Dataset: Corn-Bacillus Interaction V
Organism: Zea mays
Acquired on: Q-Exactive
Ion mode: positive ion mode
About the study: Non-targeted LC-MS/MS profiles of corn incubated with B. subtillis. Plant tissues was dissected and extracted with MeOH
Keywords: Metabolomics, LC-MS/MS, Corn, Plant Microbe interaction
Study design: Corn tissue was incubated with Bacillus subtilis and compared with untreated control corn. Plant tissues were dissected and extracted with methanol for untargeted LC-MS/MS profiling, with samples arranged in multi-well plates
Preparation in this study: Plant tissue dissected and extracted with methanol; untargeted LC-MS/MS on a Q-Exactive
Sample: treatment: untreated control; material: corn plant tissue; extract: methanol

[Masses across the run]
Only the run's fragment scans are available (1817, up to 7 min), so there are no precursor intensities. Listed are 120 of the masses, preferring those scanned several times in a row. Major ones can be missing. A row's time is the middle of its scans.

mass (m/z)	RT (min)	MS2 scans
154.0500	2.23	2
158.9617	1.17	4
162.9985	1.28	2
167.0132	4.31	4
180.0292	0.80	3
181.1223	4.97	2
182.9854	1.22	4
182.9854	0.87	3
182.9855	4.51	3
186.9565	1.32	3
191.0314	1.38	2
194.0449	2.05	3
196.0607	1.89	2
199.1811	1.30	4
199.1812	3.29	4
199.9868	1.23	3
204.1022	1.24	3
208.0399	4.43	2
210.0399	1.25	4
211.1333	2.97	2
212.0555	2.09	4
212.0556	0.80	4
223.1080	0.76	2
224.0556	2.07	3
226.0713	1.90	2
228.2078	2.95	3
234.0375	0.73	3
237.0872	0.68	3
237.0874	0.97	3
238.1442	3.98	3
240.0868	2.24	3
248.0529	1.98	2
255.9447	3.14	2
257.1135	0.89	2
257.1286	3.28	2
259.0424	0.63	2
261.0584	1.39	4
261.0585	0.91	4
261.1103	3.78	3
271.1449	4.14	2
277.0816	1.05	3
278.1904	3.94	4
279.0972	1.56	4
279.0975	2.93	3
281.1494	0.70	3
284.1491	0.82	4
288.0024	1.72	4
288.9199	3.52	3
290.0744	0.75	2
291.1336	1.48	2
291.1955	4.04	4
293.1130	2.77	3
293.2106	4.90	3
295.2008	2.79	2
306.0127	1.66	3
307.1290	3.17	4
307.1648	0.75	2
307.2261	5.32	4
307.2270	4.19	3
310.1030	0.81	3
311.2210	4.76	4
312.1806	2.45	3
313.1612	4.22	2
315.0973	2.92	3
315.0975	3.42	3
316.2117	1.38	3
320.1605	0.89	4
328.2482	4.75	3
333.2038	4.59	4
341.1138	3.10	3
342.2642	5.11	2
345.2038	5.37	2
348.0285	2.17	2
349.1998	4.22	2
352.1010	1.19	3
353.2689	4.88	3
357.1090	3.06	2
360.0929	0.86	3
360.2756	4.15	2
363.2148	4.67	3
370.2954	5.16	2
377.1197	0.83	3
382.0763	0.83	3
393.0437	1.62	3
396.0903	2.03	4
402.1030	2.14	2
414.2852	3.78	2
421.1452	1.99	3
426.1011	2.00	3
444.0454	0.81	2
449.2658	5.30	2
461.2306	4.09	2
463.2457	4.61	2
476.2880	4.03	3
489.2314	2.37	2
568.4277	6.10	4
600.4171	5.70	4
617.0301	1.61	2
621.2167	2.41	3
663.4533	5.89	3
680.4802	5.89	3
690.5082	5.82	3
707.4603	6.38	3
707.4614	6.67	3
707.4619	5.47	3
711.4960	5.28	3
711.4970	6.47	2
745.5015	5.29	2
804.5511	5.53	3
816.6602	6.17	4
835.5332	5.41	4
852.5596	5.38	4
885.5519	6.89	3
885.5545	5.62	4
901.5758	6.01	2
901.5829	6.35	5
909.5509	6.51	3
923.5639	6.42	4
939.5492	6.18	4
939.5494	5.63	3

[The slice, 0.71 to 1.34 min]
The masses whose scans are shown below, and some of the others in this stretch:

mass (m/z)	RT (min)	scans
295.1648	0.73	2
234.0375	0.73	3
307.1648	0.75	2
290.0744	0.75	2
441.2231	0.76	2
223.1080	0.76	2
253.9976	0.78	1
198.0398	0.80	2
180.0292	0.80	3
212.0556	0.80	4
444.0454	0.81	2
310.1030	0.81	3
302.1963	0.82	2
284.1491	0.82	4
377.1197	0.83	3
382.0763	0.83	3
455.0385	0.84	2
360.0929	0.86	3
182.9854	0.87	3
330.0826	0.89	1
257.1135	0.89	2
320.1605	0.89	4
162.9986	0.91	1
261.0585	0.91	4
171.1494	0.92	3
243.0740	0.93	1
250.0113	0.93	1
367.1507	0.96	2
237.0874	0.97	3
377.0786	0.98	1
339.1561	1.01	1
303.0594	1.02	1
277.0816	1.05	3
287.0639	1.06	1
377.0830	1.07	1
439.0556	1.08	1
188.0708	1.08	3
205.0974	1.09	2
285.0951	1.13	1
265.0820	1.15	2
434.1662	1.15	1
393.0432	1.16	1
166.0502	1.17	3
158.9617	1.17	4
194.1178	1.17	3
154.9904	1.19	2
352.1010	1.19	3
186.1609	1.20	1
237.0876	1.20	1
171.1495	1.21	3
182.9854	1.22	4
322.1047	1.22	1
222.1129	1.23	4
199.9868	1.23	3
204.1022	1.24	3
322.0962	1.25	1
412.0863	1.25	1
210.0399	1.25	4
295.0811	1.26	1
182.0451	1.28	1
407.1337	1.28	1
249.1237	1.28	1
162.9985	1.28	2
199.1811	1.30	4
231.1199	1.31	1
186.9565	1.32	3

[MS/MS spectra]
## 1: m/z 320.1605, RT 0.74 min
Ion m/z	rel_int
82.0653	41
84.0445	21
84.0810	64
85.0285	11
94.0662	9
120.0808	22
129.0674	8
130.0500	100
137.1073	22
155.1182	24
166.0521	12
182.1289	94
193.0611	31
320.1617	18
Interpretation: Tentative formulas, best first: C16H22N3O4+ 0.67. Assuming C16H22N3O4+: peaks explained: 193.0611 C9H9N2O3+, 182.1289 C9H16N3O+, 155.1182 C8H15N2O+, 137.1073 C8H13N2+, 130.0500 C5H8NO3+, 120.0808 C8H10N+, 85.0285 C4H5O2+, 84.0810 C5H10N+, 84.0445 C4H6NO+, 82.0653 C5H8N+. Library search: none.

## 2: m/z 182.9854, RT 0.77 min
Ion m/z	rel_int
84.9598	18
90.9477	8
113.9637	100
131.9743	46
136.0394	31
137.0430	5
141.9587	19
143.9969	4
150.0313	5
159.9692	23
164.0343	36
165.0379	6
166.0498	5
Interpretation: Likely inorganic or metal-containing ion.

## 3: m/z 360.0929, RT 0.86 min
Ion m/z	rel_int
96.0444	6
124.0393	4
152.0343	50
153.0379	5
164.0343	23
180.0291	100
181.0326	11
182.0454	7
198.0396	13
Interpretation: [M+H]+ of C14H17NO10; a weak lead is TRIBOA-glucoside, O=C1C(OC2OC(CO)C(O)C(O)C2O)Oc2cc(O)ccc2N1O or something close to it.
Peak assignments: 96.0444 C5H6NO+; 124.0393 C6H6NO2+; 152.0343 C7H6NO3+; 164.0343 C8H6NO3+ (C6H12O7 lost); 180.0291 C8H6NO4+ (C6H12O6 lost); 182.0454 C8H8NO4+ (C6H10O6 lost); 198.0396 C8H8NO5+ (C6H10O5 lost)

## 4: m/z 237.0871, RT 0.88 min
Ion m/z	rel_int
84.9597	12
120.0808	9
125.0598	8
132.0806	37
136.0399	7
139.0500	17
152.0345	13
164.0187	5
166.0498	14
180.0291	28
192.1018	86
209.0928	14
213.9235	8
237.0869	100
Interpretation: Ion formula probably C11H13N2O4+. This scan alone may not settle the call.
Peak assignments: 120.0808 C8H10N+ (C3H3NO4 lost); 125.0598 C7H9O2+ (C4H4N2O2 lost); 132.0806 C9H10N+ (C2H3NO4 lost); 136.0399 C7H6NO2+ (C4H7NO2 lost); 139.0500 C6H7N2O2+ (C5H6O2 lost); 152.0345 C7H6NO3+ (C4H7NO lost); 166.0498 C8H8NO3+ (C3H5NO lost); 180.0291 C8H6NO4+ (C3H7N lost); 209.0928 C10H13N2O3+ (CO lost); 237.0869 C11H13N2O4+ precursor

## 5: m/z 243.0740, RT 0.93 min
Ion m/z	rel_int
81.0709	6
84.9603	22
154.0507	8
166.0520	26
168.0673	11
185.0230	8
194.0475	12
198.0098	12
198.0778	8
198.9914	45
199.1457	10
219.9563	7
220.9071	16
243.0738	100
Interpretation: Ion formula probably C11H12N2NaO3+. This ion alone may not settle the call.

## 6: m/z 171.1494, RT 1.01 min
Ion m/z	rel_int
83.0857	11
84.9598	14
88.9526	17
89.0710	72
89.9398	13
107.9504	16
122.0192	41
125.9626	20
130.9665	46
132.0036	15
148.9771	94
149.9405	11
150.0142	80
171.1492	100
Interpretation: Ion formula probably C9H19N2O+. This scan alone may not settle the call. Some main peaks are unassigned, so the spectrum may be mixed.

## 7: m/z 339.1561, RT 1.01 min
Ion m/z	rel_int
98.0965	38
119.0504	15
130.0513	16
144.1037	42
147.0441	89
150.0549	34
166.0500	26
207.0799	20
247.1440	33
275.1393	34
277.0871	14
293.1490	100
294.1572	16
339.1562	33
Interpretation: Losses from the precursor: CH2O2 + H2O to 275.1393. By mass alone: 98.0965 C6H12N+. No confident formula. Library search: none.

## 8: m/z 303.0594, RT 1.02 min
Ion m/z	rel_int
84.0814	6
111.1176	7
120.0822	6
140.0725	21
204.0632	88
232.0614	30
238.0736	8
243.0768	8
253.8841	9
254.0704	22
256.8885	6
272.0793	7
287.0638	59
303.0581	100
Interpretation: By mass alone: 84.0814 C5H10N+. No confident formula. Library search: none.

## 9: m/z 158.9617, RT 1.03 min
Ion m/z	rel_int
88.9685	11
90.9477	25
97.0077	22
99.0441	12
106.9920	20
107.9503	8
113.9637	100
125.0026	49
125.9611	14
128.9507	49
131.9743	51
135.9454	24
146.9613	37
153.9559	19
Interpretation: Likely salt cluster ion.

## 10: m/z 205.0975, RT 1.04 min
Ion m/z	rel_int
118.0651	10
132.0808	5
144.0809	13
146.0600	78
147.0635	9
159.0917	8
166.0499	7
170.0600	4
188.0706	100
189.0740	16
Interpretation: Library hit: Tryptophan; C11H12N2O2; [M+H]+; c1ccc2[nH]cc(CC(N)C(=O)O)c2c1. Could also be O=C(O)CNCc1c[nH]c2ccccc12. (Organoheterocyclic compounds > Indoles and derivatives).
Peak assignments: 118.0651 C8H8N+ (C3H5NO2 lost); 132.0808 C9H10N+ (C2H3NO2 lost); 144.0809 C10H10N+ (CH3NO2 lost); 146.0600 C9H8NO+ (C2H5NO lost); 159.0917 C10H11N2+ (CH2O2 lost); 170.0600 C11H8NO+ (H2O + NH3 lost); 188.0706 C11H10NO2+ (NH3 lost)

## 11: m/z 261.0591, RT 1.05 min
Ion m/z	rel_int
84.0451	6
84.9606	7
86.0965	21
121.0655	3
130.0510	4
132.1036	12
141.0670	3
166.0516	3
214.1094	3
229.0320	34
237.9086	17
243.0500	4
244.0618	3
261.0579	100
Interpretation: Losses from the precursor: CH4O to 229.0320. By mass alone: 121.0655 C8H9O+, 84.0451 C4H6NO+. Possible markers: 84.0451 (glutamate or glutamine fragment). No confident formula. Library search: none.

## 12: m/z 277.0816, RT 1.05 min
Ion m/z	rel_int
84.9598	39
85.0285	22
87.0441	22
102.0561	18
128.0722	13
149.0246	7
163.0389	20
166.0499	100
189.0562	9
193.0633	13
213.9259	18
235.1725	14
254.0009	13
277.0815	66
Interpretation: By mass alone: 87.0441 C4H7O2+, 85.0285 C4H5O2+. No confident formula. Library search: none.

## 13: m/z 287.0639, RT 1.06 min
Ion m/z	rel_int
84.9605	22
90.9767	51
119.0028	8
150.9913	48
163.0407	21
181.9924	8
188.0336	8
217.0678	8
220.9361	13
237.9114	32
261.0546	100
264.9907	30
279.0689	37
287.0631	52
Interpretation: Ion formula probably C12H12N2NaO5+. This ion alone may not settle the call. Some main peaks are unassigned, so the spectrum may be mixed.

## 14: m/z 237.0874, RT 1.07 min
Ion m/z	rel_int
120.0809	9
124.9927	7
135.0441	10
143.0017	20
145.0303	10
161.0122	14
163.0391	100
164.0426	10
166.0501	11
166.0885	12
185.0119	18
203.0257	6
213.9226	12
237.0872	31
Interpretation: Ion formula probably C11H13N2O4+. This scan alone may not settle the call.
Peak assignments: 120.0809 C8H10N+ (C3H3NO4 lost); 135.0441 C8H7O2+ (C3H6N2O2 lost); 163.0391 C9H7O3+ (C2H6N2O lost); 166.0501 C8H8NO3+ (C3H5NO lost); 237.0872 C11H13N2O4+ precursor

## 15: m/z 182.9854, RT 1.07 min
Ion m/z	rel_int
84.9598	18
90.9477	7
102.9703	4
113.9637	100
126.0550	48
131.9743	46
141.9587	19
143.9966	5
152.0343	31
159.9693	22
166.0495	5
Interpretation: Likely inorganic or metal-containing ion.

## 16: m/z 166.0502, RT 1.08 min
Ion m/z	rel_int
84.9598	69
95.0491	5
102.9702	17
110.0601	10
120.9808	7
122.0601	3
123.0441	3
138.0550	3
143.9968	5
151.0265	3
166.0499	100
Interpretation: Ion formula probably C8H8NO3+. May be an in-source fragment.

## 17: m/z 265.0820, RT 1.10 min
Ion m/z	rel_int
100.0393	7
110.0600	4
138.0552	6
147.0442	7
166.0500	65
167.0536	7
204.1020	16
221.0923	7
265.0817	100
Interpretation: Ion formula probably C12H13N2O5+.
Peak assignments: 100.0393 C4H6NO2+ (C8H7NO3 lost); 110.0600 C6H8NO+ (C6H5NO4 lost); 138.0552 C7H8NO2+ (C5H5NO3 lost); 147.0442 C9H7O2+ (C3H6N2O3 lost); 166.0500 C8H8NO3+ (C4H5NO2 lost); 221.0923 C11H13N2O3+ (CO2 lost); 265.0817 C12H13N2O5+ precursor

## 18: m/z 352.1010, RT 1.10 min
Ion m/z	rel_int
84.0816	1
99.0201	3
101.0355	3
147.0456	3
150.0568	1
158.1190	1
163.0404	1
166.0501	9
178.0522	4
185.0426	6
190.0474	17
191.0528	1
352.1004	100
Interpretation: Ion C14H19NNaO8+, likely [M+Na]+ of C14H19NO8; structure open.
Peak assignments: 84.0816 C5H10N+; 166.0501 C8H8NO3+ (C6H11NaO5 lost); 185.0426 C6H10NaO5+ (C8H9NO3 lost); 190.0474 C8H9NNaO3+ (C6H10O5 lost); 352.1004 C14H19NNaO8+ precursor

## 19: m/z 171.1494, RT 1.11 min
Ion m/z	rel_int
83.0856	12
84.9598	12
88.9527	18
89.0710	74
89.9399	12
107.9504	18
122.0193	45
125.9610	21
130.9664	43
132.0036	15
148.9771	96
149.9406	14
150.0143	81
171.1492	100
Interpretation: Ion formula probably C9H19N2O+. This scan alone may not settle the call. Some main peaks are unassigned, so the spectrum may be mixed.

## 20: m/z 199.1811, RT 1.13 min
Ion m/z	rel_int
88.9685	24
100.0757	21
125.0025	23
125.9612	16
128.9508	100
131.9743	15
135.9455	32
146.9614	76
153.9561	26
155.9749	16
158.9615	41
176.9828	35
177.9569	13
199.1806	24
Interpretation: Ion formula probably C11H23N2O+. This spectrum alone may not be enough to confirm it. Some main peaks are unassigned, so the spectrum may be mixed.

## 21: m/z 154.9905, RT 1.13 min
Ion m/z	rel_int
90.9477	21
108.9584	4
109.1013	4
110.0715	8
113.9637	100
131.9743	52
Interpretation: Likely inorganic or metal-containing ion.

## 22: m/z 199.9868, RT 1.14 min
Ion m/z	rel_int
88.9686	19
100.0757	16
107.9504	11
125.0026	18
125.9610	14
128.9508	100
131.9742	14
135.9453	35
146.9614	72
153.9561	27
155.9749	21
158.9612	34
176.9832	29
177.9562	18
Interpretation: Likely inorganic or metal-containing ion.

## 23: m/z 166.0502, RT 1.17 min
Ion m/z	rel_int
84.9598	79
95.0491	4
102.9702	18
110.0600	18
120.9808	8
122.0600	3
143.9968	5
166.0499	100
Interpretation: Ion formula probably C8H8NO3+. May be an in-source fragment.

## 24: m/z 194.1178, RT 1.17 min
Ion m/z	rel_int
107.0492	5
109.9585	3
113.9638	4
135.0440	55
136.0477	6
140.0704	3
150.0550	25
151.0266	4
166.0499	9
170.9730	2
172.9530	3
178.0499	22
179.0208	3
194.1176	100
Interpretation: Ion C11H16NO2+, likely [M+H]+ of C11H15NO2; structure open.
Peak assignments: 107.0492 C7H7O+ (C4H9NO lost); 135.0440 C8H7O2+ (C3H9N lost); 140.0704 C7H10NO2+ (C4H6 lost); 150.0550 C8H8NO2+ (C3H8 lost); 194.1176 C11H16NO2+ precursor

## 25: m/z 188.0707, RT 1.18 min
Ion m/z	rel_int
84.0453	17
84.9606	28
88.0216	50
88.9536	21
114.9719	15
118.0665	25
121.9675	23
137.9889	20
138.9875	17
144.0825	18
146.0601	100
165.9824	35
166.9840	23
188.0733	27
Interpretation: Appears at about the same time as scan 10, and the two masses fit one molecule, C11H12N2O2, as [M+H]+ there and [M+H-NH3]+ here. That would make the ion C11H10NO2+.

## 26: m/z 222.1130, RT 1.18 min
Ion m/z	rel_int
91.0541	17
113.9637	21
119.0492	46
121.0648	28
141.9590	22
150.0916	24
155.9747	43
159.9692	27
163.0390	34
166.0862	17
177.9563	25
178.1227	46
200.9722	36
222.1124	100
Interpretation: The ion is C12H16NO3+.

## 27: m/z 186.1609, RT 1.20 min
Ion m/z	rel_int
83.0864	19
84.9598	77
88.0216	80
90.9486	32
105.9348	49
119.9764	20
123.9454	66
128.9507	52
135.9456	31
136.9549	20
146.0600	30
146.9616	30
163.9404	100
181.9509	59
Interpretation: By mass alone: 83.0864 C6H11+. No confident formula. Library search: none.

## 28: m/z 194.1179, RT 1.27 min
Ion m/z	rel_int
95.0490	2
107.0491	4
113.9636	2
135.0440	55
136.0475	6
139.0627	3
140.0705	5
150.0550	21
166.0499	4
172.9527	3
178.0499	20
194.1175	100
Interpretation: The ion is C11H16NO2+.
Peak assignments: 95.0490 C6H7O+ (C5H9NO lost); 107.0491 C7H7O+ (C4H9NO lost); 135.0440 C8H7O2+ (C3H9N lost); 140.0705 C7H10NO2+ (C4H6 lost); 150.0550 C8H8NO2+ (C3H8 lost); 194.1175 C11H16NO2+ precursor

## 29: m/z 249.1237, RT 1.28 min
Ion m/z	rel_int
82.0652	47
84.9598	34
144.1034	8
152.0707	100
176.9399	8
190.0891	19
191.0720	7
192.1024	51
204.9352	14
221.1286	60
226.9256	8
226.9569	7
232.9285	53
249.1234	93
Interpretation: Ion formula probably C13H17N2O3+. This spectrum alone may not be enough to confirm it.
Peak assignments: 82.0652 C5H8N+ (C8H9NO3 lost); 152.0707 C8H10NO2+ (C5H7NO lost); 192.1024 C11H14NO2+ (C2H3NO lost); 221.1286 C12H17N2O2+ (CO lost); 249.1234 C13H17N2O3+ precursor

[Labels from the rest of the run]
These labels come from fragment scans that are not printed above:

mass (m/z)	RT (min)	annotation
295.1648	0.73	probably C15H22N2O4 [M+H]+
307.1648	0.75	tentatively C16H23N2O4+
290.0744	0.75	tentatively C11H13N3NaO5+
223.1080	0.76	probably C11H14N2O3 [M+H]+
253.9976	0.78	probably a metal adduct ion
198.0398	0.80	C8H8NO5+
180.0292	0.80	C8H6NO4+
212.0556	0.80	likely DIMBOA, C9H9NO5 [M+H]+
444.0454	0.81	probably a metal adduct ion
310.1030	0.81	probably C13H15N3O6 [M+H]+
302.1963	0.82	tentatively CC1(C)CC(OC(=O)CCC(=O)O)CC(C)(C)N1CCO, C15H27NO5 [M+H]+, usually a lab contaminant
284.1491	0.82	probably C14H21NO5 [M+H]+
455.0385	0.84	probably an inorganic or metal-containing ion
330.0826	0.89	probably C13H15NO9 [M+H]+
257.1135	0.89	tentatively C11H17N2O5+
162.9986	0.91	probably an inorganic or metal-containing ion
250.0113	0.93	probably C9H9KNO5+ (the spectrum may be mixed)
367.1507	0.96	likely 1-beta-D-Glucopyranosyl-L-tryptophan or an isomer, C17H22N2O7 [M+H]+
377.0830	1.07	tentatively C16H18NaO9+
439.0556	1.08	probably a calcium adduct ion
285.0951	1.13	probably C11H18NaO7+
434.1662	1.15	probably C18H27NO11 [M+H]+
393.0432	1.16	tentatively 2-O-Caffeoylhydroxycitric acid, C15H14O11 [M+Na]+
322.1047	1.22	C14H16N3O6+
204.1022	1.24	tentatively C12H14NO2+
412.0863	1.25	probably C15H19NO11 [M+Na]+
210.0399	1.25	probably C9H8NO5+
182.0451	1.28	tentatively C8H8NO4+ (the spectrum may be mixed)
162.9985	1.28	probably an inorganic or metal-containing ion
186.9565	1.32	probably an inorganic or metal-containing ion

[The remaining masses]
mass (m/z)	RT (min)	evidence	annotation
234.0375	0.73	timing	probably [M+Na]+ of the molecule that gives 212.0556 (likely DIMBOA)
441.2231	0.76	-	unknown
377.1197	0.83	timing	probably [M+NH4]+ of the molecule that gives 360.0929 (tentatively TRIBOA-glucoside or an isomer)
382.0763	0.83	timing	probably [M+Na]+ of the molecule that gives 360.0929 (tentatively TRIBOA-glucoside or an isomer)
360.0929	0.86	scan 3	tentatively TRIBOA-glucoside or an isomer, C14H17NO10 [M+H]+
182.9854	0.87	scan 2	probably an inorganic or metal-containing ion
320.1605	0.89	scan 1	unknown
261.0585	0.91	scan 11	unknown
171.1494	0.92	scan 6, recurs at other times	tentatively C9H19N2O+ (the spectrum may be mixed) (perhaps background, or a peak's tail)
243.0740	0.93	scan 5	tentatively C11H12N2NaO3+
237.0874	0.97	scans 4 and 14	tentatively C11H13N2O4+
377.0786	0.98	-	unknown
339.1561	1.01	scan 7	unknown
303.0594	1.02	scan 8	unknown
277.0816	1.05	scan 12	unknown
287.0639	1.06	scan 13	tentatively C12H12N2NaO5+ (the spectrum may be mixed)
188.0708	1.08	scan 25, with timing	probably [M+H-NH3]+ of the molecule that gives 205.0974 (putatively Tryptophan or an isomer)
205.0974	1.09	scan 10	putatively Tryptophan or an isomer, C11H12N2O2 [M+H]+
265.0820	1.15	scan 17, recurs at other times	tentatively C12H13N2O5+ (perhaps background, or a peak's tail)
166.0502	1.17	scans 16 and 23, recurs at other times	tentatively C8H8NO3+ (perhaps background, or a peak's tail)
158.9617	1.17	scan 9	probably a salt cluster ion
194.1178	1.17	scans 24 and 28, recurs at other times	probably C11H15NO2 [M+H]+ (perhaps background, or a peak's tail)
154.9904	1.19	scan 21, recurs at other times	probably an inorganic or metal-containing ion (perhaps background, or a peak's tail)
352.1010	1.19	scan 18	probably C14H19NO8 [M+Na]+
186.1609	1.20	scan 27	unknown
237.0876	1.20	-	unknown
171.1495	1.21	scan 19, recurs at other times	tentatively C9H19N2O+ (the spectrum may be mixed) (perhaps background, or a peak's tail)
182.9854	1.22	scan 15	probably an inorganic or metal-containing ion
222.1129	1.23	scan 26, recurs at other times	probably C12H16NO3+ (perhaps background, or a peak's tail)
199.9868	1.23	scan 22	probably an inorganic or metal-containing ion
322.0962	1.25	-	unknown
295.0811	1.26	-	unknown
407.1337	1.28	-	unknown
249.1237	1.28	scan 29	tentatively C13H17N2O3+
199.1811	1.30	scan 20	tentatively C11H23N2O+ (the spectrum may be mixed)
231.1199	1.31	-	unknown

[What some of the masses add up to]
- At 0.80 min, 2 masses probably come from one molecule, likely DIMBOA (C9H9NO5): 212.0556 [M+H]+ and 234.0375 [M+Na]+.
- At 0.86 min, 3 masses probably come from one molecule, tentatively TRIBOA-glucoside or an isomer (C14H17NO10): 360.0929 [M+H]+, 382.0763 [M+Na]+ and 377.1197 [M+NH4]+.
- At 1.09 min, 2 masses probably come from one molecule, putatively Tryptophan or an isomer (C11H12N2O2): 205.0974 [M+H]+ and 188.0708 [M+H-NH3]+.